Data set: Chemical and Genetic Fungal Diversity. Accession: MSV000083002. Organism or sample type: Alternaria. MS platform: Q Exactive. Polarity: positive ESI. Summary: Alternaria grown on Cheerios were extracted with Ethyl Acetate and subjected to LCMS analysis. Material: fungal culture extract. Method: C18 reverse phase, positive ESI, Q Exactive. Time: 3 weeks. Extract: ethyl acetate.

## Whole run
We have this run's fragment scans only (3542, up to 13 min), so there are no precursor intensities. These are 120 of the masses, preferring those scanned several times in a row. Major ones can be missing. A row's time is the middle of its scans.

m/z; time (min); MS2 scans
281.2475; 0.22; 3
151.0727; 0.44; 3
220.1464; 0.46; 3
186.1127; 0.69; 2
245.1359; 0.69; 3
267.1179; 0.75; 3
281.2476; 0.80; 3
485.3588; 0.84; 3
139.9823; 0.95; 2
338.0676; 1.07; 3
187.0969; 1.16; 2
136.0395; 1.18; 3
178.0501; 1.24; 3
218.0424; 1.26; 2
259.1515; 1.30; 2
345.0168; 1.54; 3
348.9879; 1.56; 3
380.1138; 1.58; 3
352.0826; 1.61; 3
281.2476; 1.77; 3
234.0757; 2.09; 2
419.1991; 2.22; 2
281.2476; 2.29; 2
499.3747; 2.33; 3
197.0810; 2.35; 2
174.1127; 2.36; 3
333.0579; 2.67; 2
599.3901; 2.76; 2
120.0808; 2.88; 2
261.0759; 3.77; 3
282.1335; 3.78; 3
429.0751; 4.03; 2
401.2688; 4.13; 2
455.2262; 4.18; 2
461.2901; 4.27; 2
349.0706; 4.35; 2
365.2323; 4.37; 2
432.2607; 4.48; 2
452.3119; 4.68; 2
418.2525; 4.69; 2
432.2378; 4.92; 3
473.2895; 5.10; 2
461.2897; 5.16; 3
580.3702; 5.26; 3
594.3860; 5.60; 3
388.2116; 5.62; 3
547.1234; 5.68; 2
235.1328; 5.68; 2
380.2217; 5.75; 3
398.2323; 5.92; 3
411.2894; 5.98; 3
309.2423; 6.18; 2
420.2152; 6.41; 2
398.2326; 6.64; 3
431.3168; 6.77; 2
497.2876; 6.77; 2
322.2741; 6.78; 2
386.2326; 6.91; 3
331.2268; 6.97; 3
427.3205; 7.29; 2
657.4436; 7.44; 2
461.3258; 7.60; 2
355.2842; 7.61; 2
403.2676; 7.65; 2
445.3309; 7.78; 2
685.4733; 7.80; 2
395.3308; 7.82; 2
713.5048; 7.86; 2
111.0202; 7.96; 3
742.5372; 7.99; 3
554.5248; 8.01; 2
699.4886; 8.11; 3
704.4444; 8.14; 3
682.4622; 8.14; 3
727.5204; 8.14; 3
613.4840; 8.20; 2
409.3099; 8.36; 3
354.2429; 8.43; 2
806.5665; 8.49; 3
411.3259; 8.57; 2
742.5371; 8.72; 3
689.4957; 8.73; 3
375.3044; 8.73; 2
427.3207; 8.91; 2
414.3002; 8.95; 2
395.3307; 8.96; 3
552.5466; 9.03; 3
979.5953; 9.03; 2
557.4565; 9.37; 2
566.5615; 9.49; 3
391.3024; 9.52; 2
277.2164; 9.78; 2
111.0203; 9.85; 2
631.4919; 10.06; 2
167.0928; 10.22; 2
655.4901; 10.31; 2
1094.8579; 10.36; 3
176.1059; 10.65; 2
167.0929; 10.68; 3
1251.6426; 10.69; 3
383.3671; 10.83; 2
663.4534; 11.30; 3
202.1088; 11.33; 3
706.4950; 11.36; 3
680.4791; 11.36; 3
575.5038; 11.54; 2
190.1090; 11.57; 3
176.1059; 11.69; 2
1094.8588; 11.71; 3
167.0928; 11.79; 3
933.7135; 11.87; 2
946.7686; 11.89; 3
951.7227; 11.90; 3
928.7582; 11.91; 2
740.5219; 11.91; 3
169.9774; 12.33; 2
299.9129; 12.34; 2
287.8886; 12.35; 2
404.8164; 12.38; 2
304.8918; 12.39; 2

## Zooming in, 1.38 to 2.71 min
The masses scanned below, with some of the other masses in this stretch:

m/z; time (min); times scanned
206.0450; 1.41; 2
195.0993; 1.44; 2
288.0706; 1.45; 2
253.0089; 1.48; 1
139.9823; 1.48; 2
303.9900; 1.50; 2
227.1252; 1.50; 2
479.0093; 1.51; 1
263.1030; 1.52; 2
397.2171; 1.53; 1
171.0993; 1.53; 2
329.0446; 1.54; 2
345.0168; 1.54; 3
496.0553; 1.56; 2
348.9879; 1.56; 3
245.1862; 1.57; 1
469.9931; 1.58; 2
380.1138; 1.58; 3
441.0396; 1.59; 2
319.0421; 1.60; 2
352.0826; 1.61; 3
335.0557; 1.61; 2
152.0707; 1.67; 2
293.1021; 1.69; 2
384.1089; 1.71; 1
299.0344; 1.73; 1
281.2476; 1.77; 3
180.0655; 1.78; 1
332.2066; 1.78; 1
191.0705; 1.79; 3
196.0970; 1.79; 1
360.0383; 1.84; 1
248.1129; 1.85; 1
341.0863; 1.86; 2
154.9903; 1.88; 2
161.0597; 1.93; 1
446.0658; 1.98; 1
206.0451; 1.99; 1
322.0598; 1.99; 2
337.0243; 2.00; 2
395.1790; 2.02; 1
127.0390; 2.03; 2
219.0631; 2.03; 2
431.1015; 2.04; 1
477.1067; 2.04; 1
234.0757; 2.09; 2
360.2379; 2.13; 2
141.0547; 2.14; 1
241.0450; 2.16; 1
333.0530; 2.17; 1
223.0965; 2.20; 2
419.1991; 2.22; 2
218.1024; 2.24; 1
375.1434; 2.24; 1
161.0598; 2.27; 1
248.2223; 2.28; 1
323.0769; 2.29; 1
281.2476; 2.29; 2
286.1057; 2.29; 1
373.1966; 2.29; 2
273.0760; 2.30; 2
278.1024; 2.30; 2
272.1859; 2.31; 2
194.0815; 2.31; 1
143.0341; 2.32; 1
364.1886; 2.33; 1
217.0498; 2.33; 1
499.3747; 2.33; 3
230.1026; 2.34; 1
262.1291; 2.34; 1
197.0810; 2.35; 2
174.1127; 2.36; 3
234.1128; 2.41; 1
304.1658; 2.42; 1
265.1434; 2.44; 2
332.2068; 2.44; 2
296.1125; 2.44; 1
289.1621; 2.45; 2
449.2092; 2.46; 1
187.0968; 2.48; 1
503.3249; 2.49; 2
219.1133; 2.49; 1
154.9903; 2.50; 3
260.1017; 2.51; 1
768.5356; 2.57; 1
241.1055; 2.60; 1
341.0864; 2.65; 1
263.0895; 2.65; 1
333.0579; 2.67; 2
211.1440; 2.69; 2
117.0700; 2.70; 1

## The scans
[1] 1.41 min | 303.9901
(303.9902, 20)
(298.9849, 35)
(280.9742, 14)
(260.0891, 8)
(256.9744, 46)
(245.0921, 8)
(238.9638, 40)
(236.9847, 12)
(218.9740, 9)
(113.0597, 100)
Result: Ion formula probably C13H9Cl2NNaO2+. Another ion of the same compound would help confirm this.

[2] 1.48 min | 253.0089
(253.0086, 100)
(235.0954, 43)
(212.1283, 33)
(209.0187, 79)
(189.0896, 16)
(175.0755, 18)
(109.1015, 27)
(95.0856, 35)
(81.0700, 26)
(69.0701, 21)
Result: Losses from the precursor: CO2 to 209.0187.

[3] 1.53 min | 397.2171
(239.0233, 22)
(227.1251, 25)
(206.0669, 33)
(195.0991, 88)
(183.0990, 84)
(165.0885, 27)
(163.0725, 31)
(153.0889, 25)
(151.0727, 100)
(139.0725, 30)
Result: Not annotated.

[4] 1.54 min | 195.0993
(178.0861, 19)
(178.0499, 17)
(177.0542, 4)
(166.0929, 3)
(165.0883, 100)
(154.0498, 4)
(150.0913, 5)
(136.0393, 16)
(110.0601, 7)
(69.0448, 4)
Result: Losses from the precursor: CH2O to 165.0883. Small ions: 150.0913 C9H12NO+.

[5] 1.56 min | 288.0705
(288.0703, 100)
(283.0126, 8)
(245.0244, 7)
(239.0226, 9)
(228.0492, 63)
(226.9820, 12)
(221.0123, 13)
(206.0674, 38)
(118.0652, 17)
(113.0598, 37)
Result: Losses from the precursor: C2H4O2 to 228.0492. Small ions: 118.0652 C8H8N+, 113.0598 C6H9O2+.

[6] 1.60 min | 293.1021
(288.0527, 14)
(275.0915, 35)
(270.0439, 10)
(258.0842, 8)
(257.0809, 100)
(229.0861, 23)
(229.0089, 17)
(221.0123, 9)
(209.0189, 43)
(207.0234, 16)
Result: Tentatively Altenuene, COc1cc(O)c2c(c1)C1=CC(O)C(O)CC1(C)OC2=O (C15H16O6, [M+H]+). Confidence 0.61.
Possible structures for C15H16O6 [M+H]+ (probability):
  Altenuene, COc1cc(O)c2c(c1)C1=CC(O)C(O)CC1(C)OC2=O 61%
  not listed 39%
Annotated peaks:
  m/z 229.0861 C14H13O3+ (loss of CH2O2 + H2O)
  m/z 257.0809 C15H13O4+ (loss of 2 H2O)
  m/z 275.0915 C15H15O5+ (loss of H2O)

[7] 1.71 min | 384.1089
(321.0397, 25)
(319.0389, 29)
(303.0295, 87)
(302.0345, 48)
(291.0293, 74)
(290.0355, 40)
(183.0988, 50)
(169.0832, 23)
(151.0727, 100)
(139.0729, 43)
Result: Candidate ion formulas, none certain: C15H23NNaO7S+, score 0.18.

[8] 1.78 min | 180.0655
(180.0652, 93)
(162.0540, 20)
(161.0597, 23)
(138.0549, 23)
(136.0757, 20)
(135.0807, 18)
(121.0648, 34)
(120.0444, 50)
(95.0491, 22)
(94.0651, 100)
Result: Tentatively 4-Acetamidobenzoic acid, CC(=O)Nc1ccc(C(=O)O)cc1 or a related isomer (C9H9NO3, [M+H]+). Confidence 0.61.
Possible structures for C9H9NO3 [M+H]+ (probability):
  4-Acetamidobenzoic acid, CC(=O)Nc1ccc(C(=O)O)cc1 48%
  not listed 52%
Annotated peaks:
  m/z 94.0651 C6H8N+ (loss of C3H2O3)
  m/z 95.0491 C6H7O+ (loss of C3H3NO2)
  m/z 120.0444 C7H6NO+ (loss of C2H4O2)
  m/z 121.0648 C8H9O+ (loss of CHNO2)
  m/z 136.0757 C8H10NO+ (loss of CO2)
  m/z 138.0549 C7H8NO2+ (loss of C2H2O)
  m/z 180.0652 C9H10NO3+ (precursor)

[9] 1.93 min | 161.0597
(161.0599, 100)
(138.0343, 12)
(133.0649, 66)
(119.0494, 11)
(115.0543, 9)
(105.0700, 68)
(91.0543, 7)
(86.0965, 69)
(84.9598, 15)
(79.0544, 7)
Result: Losses from the precursor: CO to 133.0649, C2H2O to 119.0494, CH2O2 to 115.0543. Small ions: 115.0543 C9H7+, 105.0700 C8H9+, 91.0543 C7H7+, 86.0965 C5H12N+, 79.0544 C6H7+. Often a marker: 86.0965 (leucine or isoleucine immonium); isomers are possible.

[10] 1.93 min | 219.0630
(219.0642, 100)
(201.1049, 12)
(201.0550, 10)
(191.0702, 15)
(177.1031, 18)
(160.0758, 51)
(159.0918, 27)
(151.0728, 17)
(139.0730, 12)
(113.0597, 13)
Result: Small ions: 113.0597 C6H9O2+.

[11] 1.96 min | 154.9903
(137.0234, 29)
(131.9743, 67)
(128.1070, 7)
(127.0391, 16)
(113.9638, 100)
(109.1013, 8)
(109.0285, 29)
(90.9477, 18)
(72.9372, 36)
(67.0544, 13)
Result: Reads as iron adduct ion (FeC4H7N2O+). Confidence 0.93.

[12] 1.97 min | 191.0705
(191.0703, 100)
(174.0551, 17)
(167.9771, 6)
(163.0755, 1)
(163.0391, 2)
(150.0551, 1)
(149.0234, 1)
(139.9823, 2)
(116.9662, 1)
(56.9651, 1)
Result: Ion formula probably C11H11O3+. This scan alone may not settle the call.

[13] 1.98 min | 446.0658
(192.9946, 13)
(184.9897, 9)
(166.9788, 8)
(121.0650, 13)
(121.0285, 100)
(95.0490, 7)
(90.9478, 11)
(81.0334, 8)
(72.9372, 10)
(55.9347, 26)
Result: Candidate ion formulas, none certain: C19H16N3O8S+, score 0.13. Small ions: 121.0650 C8H9O+, 95.0490 C6H7O+, 81.0334 C5H5O+.

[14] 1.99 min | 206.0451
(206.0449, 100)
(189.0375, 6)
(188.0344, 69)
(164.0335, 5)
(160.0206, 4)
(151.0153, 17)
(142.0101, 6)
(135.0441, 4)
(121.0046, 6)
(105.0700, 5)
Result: Ion formula probably C10H8NO4+. Confidence 0.62.
Annotated peaks:
  m/z 135.0441 C8H7O2+ (loss of C2HNO2)
  m/z 164.0335 C8H6NO3+ (loss of C2H2O)
  m/z 188.0344 C10H6NO3+ (loss of H2O)
  m/z 206.0449 C10H8NO4+ (precursor)

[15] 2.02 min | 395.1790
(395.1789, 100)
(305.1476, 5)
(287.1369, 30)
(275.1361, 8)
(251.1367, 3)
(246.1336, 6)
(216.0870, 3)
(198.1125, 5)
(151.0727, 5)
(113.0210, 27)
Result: Ion formula probably C17H28N2NaO7+. Confidence 0.68.
Annotated peaks:
  m/z 113.0210 C3H6NaO3+
  m/z 151.0727 C7H12NaO2+
  m/z 198.1125 C10H16NO3+
  m/z 216.0870 C9H14NO5+
  m/z 246.1336 C11H20NO5+
  m/z 251.1367 C11H20N2NaO3+
  m/z 275.1361 C13H20N2NaO3+
  m/z 287.1369 C14H20N2NaO3+
  m/z 305.1476 C14H22N2NaO4+ (loss of C3H6O3)
  m/z 395.1789 C17H28N2NaO7+ (precursor)

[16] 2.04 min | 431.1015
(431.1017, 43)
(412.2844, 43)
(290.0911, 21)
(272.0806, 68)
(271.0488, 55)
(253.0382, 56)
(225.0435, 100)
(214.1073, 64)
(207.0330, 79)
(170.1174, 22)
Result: Small ions: 170.1174 C9H16NO2+.

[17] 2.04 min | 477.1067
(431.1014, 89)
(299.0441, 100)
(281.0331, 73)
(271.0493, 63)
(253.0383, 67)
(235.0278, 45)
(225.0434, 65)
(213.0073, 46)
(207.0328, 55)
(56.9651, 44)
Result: Reads as metal adduct ion. Confidence 0.78.

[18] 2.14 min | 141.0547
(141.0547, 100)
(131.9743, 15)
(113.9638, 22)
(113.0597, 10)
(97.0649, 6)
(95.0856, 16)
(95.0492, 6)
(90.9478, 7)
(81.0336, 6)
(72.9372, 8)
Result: Ion formula probably C7H9O3+.

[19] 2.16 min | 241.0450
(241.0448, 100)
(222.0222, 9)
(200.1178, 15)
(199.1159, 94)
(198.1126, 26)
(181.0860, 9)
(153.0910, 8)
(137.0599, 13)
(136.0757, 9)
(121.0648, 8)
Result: Unassigned.

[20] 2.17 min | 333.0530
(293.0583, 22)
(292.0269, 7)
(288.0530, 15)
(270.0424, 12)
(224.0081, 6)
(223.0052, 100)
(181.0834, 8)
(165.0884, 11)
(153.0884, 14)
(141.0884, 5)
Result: Reads as iron adduct ion (FeC14H17N2O4+). Confidence 0.63.

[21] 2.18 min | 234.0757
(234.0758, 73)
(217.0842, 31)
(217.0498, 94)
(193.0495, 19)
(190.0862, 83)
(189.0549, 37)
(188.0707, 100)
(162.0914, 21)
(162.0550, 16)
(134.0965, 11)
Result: Ion formula C12H12NO4+; adduct and structure open. This scan alone may not settle the call. Confidence 0.91.
Annotated peaks:
  m/z 134.0965 C9H12N+ (loss of C3O4)
  m/z 162.0550 C9H8NO2+ (loss of C3H4O2)
  m/z 162.0914 C10H12NO+ (loss of C2O3)
  m/z 188.0707 C11H10NO2+ (loss of CH2O2)
  m/z 189.0549 C11H9O3+ (loss of CH3NO)
  m/z 190.0862 C11H12NO2+ (loss of CO2)
  m/z 193.0495 C10H9O4+ (loss of C2H3N)
  m/z 217.0498 C12H9O4+ (loss of NH3)
  m/z 234.0758 C12H12NO4+ (precursor)

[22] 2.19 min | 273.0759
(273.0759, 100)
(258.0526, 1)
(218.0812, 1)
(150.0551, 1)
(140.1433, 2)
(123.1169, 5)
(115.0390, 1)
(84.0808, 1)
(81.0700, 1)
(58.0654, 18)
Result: Ion formula probably C15H13O5+.

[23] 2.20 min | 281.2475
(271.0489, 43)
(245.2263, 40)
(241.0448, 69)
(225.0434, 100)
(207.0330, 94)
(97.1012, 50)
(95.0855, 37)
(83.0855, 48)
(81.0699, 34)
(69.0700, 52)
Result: Ion formula C18H33O2+; adduct and structure open. Confidence 1.00.
Annotated peaks:
  m/z 69.0700 C5H9+
  m/z 81.0699 C6H9+
  m/z 83.0855 C6H11+
  m/z 95.0855 C7H11+
  m/z 97.1012 C7H13+
  m/z 245.2263 C18H29+ (loss of 2 H2O)

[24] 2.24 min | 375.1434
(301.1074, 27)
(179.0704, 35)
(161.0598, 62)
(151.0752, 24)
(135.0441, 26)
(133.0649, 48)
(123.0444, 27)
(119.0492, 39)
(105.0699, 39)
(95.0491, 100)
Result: Ion formula probably C20H23O7+. Confidence 0.81.
Annotated peaks:
  m/z 95.0491 C6H7O+
  m/z 105.0699 C8H9+
  m/z 119.0492 C8H7O+
  m/z 123.0444 C7H7O2+
  m/z 133.0649 C9H9O+
  m/z 135.0441 C8H7O2+
  m/z 151.0752 C9H11O2+
  m/z 161.0598 C10H9O2+
  m/z 179.0704 C10H11O3+
  m/z 301.1074 C17H17O5+ (loss of C3H6O2)

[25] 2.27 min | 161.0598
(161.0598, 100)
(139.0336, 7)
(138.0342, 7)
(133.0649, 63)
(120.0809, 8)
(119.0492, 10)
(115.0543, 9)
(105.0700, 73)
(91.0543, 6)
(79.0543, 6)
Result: Candidate ion formulas, none certain: C10H9O2+, score 0.95. Assuming C10H9O2+: fragments: 133.0649 C9H9O+, 119.0492 C8H7O+, 115.0543 C9H7+, 105.0700 C8H9+, 91.0543 C7H7+, 79.0543 C6H7+. Losses from the precursor: CO to 133.0649, C2H2O to 119.0492, CH2O2 to 115.0543.

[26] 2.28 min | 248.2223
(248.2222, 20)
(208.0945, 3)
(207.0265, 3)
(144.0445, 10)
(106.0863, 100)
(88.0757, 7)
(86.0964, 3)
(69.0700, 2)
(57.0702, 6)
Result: C13H30NO3+; most likely C13H29NO3 as [M+H]+. No structure assigned. Confidence 0.81. Likely class: Organonitrogen compounds.
Annotated peaks:
  m/z 57.0702 C4H9+
  m/z 88.0757 C4H10NO+
  m/z 106.0863 C4H12NO2+
  m/z 248.2222 C13H30NO3+ (precursor)

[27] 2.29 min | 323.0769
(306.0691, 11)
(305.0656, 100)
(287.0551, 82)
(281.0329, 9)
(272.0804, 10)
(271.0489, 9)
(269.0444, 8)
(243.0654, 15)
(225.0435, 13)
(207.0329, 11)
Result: Losses from the precursor: H2O to 305.0656, 2 H2O to 287.0551.

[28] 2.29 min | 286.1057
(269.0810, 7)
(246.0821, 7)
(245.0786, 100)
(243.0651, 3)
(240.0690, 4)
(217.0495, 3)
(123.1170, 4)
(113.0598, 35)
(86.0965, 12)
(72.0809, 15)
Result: Small ions: 113.0598 C6H9O2+, 86.0965 C5H12N+, 72.0809 C4H10N+.

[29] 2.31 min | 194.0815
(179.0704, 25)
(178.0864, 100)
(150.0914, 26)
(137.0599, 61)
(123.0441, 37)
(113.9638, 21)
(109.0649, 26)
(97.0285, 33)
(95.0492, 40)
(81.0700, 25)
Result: Ion formula probably C10H12NO3+. This scan alone may not settle the call. Confidence 0.88.
Annotated peaks:
  m/z 81.0700 C6H9+
  m/z 95.0492 C6H7O+ (loss of C4H5NO2)
  m/z 97.0285 C5H5O2+ (loss of C5H7NO)
  m/z 109.0649 C7H9O+ (loss of C3H3NO2)
  m/z 123.0441 C7H7O2+ (loss of C3H5NO)
  m/z 137.0599 C8H9O2+ (loss of C2H3NO)
  m/z 150.0914 C9H12NO+ (loss of CO2)

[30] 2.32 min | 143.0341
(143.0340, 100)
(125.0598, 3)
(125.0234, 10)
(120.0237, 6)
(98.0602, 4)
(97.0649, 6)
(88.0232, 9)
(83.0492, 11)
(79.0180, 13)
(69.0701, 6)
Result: C6H7O4+; most likely C6H6O4 as [M+H]+. No structure assigned.

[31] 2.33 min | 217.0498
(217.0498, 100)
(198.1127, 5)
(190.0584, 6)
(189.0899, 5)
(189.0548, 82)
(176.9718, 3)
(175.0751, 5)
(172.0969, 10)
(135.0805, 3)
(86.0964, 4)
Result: Ion formula probably C12H9O4+. Confidence 0.63.
Annotated peaks:
  m/z 189.0548 C11H9O3+ (loss of CO)
  m/z 217.0498 C12H9O4+ (precursor)

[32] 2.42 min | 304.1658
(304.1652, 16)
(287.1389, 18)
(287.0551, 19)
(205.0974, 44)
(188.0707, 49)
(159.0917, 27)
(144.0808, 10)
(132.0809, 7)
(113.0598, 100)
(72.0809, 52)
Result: [M+H]+ of C16H21N3O3; probably Val-trp, CC(C)C(N)C(=O)NC(Cc1c[nH]c2ccccc12)C(=O)O or a near isomer. Confidence 0.79. Likely class: Carboxylic acids and derivatives.
Annotated peaks:
  m/z 72.0809 C4H10N+
  m/z 113.0598 C6H9O2+
  m/z 132.0809 C9H10N+
  m/z 144.0808 C10H10N+
  m/z 159.0917 C10H11N2+
  m/z 188.0707 C11H10NO2+
  m/z 205.0974 C11H13N2O2+ (loss of C5H9NO)
  m/z 287.1389 C16H19N2O3+ (loss of NH3)
  m/z 304.1652 C16H22N3O3+ (precursor)

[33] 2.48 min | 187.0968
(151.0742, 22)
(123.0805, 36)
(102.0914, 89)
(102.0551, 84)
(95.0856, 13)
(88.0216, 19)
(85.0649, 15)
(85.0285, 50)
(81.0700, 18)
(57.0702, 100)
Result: Ion formula probably C9H15O4+. Confidence 0.61.
Annotated peaks:
  m/z 57.0702 C4H9+
  m/z 81.0700 C6H9+
  m/z 85.0285 C4H5O2+
  m/z 85.0649 C5H9O+
  m/z 95.0856 C7H11+ (loss of C2H4O4)
  m/z 123.0805 C8H11O+ (loss of CH2O2 + H2O)

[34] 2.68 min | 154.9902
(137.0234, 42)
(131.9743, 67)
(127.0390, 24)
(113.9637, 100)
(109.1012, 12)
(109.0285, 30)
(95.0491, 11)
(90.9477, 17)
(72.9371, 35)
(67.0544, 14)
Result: Reads as iron adduct ion (FeC4H7N2O+). Confidence 0.93.

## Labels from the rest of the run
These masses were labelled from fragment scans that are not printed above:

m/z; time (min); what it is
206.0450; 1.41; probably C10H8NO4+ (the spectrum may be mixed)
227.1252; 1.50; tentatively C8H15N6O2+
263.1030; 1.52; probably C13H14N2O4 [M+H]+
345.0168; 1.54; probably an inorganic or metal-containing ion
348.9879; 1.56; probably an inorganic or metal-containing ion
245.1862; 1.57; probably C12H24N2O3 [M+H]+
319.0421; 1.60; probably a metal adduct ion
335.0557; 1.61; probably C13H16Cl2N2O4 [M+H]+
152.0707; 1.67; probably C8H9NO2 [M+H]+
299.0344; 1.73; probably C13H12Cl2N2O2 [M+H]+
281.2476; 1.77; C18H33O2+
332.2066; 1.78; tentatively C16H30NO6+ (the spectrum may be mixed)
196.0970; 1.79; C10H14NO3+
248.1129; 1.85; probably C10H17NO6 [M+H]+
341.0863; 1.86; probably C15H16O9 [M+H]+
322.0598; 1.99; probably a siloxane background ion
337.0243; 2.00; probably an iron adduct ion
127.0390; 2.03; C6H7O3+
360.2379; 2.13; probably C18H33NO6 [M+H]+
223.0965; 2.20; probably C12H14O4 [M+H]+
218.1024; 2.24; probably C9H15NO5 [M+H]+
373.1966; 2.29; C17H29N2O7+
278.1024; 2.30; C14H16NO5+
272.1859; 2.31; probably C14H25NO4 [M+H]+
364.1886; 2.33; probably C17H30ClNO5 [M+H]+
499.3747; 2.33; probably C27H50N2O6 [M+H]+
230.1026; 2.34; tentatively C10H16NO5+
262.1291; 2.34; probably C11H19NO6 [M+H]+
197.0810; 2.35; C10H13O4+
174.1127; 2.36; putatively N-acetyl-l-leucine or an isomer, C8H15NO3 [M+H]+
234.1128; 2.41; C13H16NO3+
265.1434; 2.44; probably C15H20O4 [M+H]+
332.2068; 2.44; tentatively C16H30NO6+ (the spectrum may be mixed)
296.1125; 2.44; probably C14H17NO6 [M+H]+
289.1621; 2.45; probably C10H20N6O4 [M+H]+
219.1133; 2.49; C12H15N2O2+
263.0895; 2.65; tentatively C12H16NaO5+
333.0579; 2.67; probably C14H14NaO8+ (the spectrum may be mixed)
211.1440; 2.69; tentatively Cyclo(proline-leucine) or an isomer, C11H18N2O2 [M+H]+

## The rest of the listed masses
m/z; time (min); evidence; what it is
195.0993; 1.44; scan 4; no label
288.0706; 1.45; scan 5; no label
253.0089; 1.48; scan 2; no label
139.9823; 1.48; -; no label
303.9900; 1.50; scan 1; tentatively C13H9Cl2NNaO2+
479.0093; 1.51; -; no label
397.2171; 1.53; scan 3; no label
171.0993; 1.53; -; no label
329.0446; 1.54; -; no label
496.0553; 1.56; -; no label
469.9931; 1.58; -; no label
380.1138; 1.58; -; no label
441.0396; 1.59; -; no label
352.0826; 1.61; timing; probably [M+NH4]+ of the molecule that gives 335.0557 (C13H16Cl2N2O4)
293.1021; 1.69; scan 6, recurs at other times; tentatively Altenuene, C15H16O6 [M+H]+ (perhaps background, or a peak's tail)
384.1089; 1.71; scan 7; no label
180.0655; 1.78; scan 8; tentatively 4-Acetamidobenzoic acid or an isomer, C9H9NO3 [M+H]+
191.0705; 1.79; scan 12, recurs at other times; tentatively C11H11O3+ (perhaps background, or a peak's tail)
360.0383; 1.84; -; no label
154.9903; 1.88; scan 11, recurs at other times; probably an iron adduct ion (perhaps background, or a peak's tail)
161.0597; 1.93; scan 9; no label
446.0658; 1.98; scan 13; no label
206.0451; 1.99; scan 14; tentatively C10H8NO4+
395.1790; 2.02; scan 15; tentatively C17H28N2NaO7+
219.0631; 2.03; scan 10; no label
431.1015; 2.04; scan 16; no label
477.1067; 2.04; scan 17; probably a metal adduct ion
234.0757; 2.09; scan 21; probably C12H12NO4+
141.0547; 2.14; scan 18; tentatively C7H9O3+
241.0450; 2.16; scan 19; no label
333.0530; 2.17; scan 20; probably an iron adduct ion
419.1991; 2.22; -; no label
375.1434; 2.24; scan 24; tentatively C20H23O7+
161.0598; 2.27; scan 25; no label
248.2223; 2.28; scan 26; probably C13H29NO3 [M+H]+
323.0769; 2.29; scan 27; no label
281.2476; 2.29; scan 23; C18H33O2+
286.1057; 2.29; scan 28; no label
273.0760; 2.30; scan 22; tentatively C15H13O5+
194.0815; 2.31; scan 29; tentatively C10H12NO3+
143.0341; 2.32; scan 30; probably C6H6O4 [M+H]+
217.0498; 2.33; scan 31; tentatively C12H9O4+
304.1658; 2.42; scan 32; likely Val-trp or an isomer, C16H21N3O3 [M+H]+
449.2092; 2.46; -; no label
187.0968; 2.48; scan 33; tentatively C9H15O4+
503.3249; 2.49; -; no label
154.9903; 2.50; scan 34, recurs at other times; probably an iron adduct ion (perhaps background, or a peak's tail)
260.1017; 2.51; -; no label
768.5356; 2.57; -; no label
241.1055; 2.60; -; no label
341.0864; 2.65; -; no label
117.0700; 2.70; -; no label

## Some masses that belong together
- At 1.61 min, 2 masses probably come from one molecule, C13H16Cl2N2O4: 335.0557 [M+H]+ and 352.0826 [M+NH4]+.